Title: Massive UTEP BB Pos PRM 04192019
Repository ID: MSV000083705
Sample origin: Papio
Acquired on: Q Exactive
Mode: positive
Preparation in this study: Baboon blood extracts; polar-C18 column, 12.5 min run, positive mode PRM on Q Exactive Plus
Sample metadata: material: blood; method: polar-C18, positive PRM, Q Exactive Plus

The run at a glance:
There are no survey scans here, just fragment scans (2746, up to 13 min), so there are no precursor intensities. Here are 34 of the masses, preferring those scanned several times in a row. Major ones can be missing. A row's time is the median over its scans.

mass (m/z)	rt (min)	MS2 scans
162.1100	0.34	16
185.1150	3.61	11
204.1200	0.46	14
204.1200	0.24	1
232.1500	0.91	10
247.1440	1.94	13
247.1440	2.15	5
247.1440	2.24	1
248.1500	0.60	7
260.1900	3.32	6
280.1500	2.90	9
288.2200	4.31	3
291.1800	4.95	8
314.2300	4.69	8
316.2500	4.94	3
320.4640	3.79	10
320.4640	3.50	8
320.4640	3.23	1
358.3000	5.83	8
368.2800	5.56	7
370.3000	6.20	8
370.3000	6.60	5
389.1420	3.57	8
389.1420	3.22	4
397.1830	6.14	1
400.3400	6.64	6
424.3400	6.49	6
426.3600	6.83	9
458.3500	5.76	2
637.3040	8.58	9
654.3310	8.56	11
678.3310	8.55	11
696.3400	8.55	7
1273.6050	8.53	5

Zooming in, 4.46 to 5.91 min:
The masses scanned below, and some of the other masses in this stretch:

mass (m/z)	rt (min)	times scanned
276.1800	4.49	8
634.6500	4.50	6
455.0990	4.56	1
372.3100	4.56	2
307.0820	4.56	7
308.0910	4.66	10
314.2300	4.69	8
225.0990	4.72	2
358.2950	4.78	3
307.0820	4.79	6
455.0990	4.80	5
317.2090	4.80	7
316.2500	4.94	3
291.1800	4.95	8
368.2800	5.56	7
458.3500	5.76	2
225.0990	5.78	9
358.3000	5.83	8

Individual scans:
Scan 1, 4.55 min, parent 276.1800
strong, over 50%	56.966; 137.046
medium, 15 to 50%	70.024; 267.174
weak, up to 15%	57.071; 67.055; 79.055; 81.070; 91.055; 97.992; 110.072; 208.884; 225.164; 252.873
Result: Best ion formula, uncertain: C13H26NO5+. This spectrum alone may not be enough to confirm it.

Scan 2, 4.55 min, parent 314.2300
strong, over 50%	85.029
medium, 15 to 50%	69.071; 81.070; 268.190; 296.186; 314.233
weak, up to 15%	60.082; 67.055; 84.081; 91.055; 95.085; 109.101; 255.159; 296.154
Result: Best ion formula, uncertain: C17H32NO4+. Estimated probability 0.76.
Assigned peaks: 60.082: C3H10N+; 67.055: C5H7+; 69.071: C5H9+; 81.070: C6H9+; 84.081: C5H10N+; 85.029: C4H5O2+; 91.055: C7H7+; 95.085: C7H11+; 109.101: C8H13+; 255.159: C14H23O4+; 268.190: C15H26NO3+; 314.233: precursor

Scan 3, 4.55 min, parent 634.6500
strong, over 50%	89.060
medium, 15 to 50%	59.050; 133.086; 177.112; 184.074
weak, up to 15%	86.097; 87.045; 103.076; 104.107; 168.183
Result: Small ions: 104.107 C5H14NO+, 89.060 C4H9O2+, 87.045 C4H7O2+, 86.097 C5H12N+, 59.050 C3H7O+. Commonly read as 89.060 (polyethylene glycol unit), though other structures fit. Formula: undetermined. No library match.

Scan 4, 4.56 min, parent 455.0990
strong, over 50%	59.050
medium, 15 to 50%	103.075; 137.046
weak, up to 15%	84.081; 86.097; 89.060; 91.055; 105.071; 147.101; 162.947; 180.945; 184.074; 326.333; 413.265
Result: Small ions: 105.071 C8H9+, 91.055 C7H7+, 89.060 C4H9O2+, 86.097 C5H12N+, 84.081 C5H10N+, 59.050 C3H7O+. Formula: undetermined. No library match.

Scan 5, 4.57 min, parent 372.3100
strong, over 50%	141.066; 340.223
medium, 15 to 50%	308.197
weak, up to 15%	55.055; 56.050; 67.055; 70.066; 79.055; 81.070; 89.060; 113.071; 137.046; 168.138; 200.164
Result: Best ion formula, uncertain: C21H42NO4+. This scan alone may not settle the call.

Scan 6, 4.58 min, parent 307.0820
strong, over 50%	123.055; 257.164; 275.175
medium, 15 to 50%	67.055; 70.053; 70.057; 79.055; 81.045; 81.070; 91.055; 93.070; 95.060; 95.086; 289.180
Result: Best ion formula, uncertain: C16H11N4O3+. This spectrum alone may not be enough to confirm it.

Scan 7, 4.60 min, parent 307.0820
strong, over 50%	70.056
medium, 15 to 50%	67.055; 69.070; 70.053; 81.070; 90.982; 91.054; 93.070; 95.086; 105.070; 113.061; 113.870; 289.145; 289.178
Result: Best ion formula, uncertain: C16H11N4O3+. This spectrum alone may not be enough to confirm it.

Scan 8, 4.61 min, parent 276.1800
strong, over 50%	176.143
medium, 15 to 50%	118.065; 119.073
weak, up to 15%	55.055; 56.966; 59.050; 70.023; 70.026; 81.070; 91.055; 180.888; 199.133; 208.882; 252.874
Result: Best ion formula, uncertain: C13H26NO5+. This scan alone may not settle the call. Estimated probability 0.83.
Assigned peaks: 55.055: C4H7+; 59.050: C3H7O+; 118.065: C8H8N+; 176.143: C12H18N+

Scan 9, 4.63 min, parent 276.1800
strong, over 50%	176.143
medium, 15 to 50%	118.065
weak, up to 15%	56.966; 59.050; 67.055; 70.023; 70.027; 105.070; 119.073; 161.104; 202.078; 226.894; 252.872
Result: Best ion formula, uncertain: C13H26NO5+. This scan alone may not settle the call. Estimated probability 0.83.
Assigned peaks: 59.050: C3H7O+; 118.065: C8H8N+; 176.143: C12H18N+

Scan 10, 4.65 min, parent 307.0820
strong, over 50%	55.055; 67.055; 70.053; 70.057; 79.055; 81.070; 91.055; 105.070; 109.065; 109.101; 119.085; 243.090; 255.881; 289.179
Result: Best ion formula, uncertain: C16H11N4O3+. This spectrum alone may not be enough to confirm it.

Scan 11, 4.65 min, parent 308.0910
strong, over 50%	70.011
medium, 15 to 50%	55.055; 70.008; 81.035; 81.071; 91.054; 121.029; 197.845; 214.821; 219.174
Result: Small ions: 91.054 C7H7+, 81.071 C6H9+, 81.035 C5H5O+, 55.055 C4H7+. Commonly read as 91.054 (benzyl or tropylium), though other structures fit. Formula: undetermined. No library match.

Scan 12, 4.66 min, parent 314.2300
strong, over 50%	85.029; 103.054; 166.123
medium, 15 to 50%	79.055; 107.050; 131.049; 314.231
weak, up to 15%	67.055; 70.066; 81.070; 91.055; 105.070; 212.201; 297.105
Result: Best ion formula, uncertain: C17H32NO4+. This scan alone may not settle the call. Estimated probability 0.69.
Assigned peaks: 67.055: C5H7+; 70.066: C4H8N+; 79.055: C6H7+; 81.070: C6H9+; 85.029: C4H5O2+; 91.055: C7H7+; 103.054: C8H7+; 105.070: C8H9+; 107.050: C7H7O+; 131.049: C9H7O+; 166.123: C10H16NO+; 212.201: C13H26NO+; 314.231: precursor

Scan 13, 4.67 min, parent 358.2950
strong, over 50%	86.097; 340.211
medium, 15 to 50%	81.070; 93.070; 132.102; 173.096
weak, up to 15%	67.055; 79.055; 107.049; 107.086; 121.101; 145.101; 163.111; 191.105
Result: Best ion formula, uncertain: C20H40NO4+. This scan alone may not settle the call. Estimated probability 0.85.
Assigned peaks: 67.055: C5H7+; 79.055: C6H7+; 81.070: C6H9+; 86.097: C5H12N+; 93.070: C7H9+; 107.049: C7H7O+; 107.086: C8H11+; 121.101: C9H13+; 132.102: C6H14NO2+; 145.101: C11H13+; 173.096: C12H13O+

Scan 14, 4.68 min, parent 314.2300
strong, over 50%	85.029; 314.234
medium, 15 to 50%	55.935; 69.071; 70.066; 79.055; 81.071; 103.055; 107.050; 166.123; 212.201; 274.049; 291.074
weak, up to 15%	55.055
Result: Best ion formula, uncertain: C17H32NO4+. This scan alone may not settle the call. Estimated probability 0.78.
Assigned peaks: 55.055: C4H7+; 69.071: C5H9+; 70.066: C4H8N+; 79.055: C6H7+; 81.071: C6H9+; 85.029: C4H5O2+; 103.055: C8H7+; 107.050: C7H7O+; 166.123: C10H16NO+; 212.201: C13H26NO+; 314.234: precursor

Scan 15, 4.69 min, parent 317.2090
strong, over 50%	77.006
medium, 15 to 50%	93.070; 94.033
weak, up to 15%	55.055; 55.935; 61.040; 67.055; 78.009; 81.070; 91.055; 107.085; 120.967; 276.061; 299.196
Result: The ion is C20H29O3+. This scan alone may not settle the call. Some main peaks are unassigned, so the spectrum may be mixed.

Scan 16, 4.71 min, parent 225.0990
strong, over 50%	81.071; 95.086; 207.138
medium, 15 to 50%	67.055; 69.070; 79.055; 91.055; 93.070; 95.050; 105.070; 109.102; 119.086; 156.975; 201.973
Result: Small ions: 119.086 C9H11+, 109.102 C8H13+, 105.070 C8H9+, 95.086 C7H11+, 93.070 C7H9+, 91.055 C7H7+, 81.071 C6H9+, 79.055 C6H7+, 69.070 C5H9+, 67.055 C5H7+. Commonly read as 91.055 (benzyl or tropylium), though other structures fit. Formula: undetermined. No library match.

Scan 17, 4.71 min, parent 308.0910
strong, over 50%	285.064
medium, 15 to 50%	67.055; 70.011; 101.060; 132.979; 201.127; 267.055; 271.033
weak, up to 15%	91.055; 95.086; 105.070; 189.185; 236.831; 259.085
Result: Small ions: 105.070 C8H9+, 95.086 C7H11+, 91.055 C7H7+, 67.055 C5H7+. Formula: undetermined. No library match.

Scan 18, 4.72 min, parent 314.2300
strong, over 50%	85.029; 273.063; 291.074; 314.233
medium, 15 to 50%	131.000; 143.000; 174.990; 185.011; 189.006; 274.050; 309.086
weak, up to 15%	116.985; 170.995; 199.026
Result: Best ion formula, uncertain: C17H32NO4+. Some main peaks are unassigned, so the spectrum may be mixed.

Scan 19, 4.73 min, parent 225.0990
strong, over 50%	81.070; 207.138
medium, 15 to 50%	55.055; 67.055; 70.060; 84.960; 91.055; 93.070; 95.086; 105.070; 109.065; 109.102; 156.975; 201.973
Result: Small ions: 109.102 C8H13+, 105.070 C8H9+, 95.086 C7H11+, 93.070 C7H9+, 91.055 C7H7+, 81.070 C6H9+, 67.055 C5H7+, 55.055 C4H7+. Commonly read as 91.055 (benzyl or tropylium), though other structures fit. Formula: undetermined. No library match.

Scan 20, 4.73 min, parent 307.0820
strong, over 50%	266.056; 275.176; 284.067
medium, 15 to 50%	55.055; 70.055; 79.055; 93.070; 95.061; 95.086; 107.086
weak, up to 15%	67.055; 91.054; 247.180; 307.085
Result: Best ion formula, uncertain: C16H11N4O3+. This spectrum alone may not be enough to confirm it.

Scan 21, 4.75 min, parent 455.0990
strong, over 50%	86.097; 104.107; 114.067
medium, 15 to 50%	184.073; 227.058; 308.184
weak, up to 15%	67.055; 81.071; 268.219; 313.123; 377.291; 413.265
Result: Small ions: 104.107 C5H14NO+, 86.097 C5H12N+, 81.071 C6H9+, 67.055 C5H7+. Commonly read as 104.107 (choline), though other structures fit. Formula: undetermined. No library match.

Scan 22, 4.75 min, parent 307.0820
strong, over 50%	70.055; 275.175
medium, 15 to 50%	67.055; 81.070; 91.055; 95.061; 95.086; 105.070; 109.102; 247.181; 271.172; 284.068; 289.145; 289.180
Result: Best ion formula, uncertain: C16H11N4O3+. This spectrum alone may not be enough to confirm it.

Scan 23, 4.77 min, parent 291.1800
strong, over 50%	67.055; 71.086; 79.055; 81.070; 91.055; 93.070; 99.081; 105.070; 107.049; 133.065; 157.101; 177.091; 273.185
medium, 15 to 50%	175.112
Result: Small ions: 105.070 C8H9+, 93.070 C7H9+, 91.055 C7H7+, 81.070 C6H9+, 79.055 C6H7+, 71.086 C5H11+, 67.055 C5H7+. Commonly read as 91.055 (benzyl or tropylium), though other structures fit. Formula: undetermined. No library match.

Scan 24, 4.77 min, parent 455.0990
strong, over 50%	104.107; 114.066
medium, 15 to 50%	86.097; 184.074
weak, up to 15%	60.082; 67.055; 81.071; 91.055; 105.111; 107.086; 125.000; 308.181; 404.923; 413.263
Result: Small ions: 107.086 C8H11+, 104.107 C5H14NO+, 91.055 C7H7+, 86.097 C5H12N+, 81.071 C6H9+, 67.055 C5H7+, 60.082 C3H10N+. Commonly read as 104.107 (choline), though other structures fit. Formula: undetermined. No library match.

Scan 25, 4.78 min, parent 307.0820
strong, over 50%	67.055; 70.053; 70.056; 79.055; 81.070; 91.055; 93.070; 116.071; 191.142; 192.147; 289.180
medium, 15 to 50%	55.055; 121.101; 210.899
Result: Best ion formula, uncertain: C16H11N4O3+. This spectrum alone may not be enough to confirm it.

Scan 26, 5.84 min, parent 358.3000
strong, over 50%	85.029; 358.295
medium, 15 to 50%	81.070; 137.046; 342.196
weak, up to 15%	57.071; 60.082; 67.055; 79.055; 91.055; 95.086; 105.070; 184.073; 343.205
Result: Small ions: 105.070 C8H9+, 95.086 C7H11+, 91.055 C7H7+, 85.029 C4H5O2+, 81.070 C6H9+, 79.055 C6H7+, 67.055 C5H7+, 60.082 C3H10N+, 57.071 C4H9+. Commonly read as 85.029 (the acylcarnitine marker), though other structures fit. Formula: undetermined. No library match.

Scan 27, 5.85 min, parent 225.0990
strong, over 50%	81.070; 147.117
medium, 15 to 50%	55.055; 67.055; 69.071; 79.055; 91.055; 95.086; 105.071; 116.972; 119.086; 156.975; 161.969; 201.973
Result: Small ions: 119.086 C9H11+, 105.071 C8H9+, 95.086 C7H11+, 91.055 C7H7+, 81.070 C6H9+, 79.055 C6H7+, 69.071 C5H9+, 67.055 C5H7+, 55.055 C4H7+. Commonly read as 91.055 (benzyl or tropylium), though other structures fit. Formula: undetermined. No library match.

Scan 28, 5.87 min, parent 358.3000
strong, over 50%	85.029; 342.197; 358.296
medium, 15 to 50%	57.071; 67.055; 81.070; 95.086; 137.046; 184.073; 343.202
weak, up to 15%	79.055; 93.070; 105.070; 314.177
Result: Small ions: 105.070 C8H9+, 95.086 C7H11+, 93.070 C7H9+, 85.029 C4H5O2+, 81.070 C6H9+, 79.055 C6H7+, 67.055 C5H7+, 57.071 C4H9+. Formula: undetermined. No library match.

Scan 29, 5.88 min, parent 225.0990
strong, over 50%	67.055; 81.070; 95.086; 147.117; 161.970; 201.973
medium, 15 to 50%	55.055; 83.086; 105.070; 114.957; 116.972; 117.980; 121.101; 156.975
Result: Small ions: 121.101 C9H13+, 105.070 C8H9+, 95.086 C7H11+, 83.086 C6H11+, 81.070 C6H9+, 67.055 C5H7+, 55.055 C4H7+. Formula: undetermined. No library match.

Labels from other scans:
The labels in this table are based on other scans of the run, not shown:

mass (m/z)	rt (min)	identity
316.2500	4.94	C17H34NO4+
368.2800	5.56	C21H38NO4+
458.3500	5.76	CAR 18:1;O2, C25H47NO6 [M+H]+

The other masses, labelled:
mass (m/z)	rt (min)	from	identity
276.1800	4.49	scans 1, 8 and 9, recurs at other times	tentatively C13H26NO5+ (perhaps background, or a peak's tail)
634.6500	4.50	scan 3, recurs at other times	not assigned (perhaps background, or a peak's tail)
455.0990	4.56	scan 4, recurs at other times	not assigned (perhaps background, or a peak's tail)
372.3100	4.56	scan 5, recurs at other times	tentatively C21H42NO4+ (perhaps background, or a peak's tail)
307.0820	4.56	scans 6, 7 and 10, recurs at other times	tentatively C16H11N4O3+ (perhaps background, or a peak's tail)
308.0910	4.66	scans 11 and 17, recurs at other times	not assigned (perhaps background, or a peak's tail)
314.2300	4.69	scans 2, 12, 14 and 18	tentatively C17H32NO4+
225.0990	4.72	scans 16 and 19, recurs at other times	not assigned (perhaps background, or a peak's tail)
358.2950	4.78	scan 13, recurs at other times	tentatively C20H40NO4+ (perhaps background, or a peak's tail)
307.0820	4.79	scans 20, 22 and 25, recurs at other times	tentatively C16H11N4O3+ (perhaps background, or a peak's tail)
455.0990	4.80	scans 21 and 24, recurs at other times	not assigned (perhaps background, or a peak's tail)
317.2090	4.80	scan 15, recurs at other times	probably C20H29O3+ (the spectrum may be mixed) (perhaps background, or a peak's tail)
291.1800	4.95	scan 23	not assigned
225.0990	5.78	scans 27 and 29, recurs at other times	not assigned (perhaps background, or a peak's tail)
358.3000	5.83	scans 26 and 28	not assigned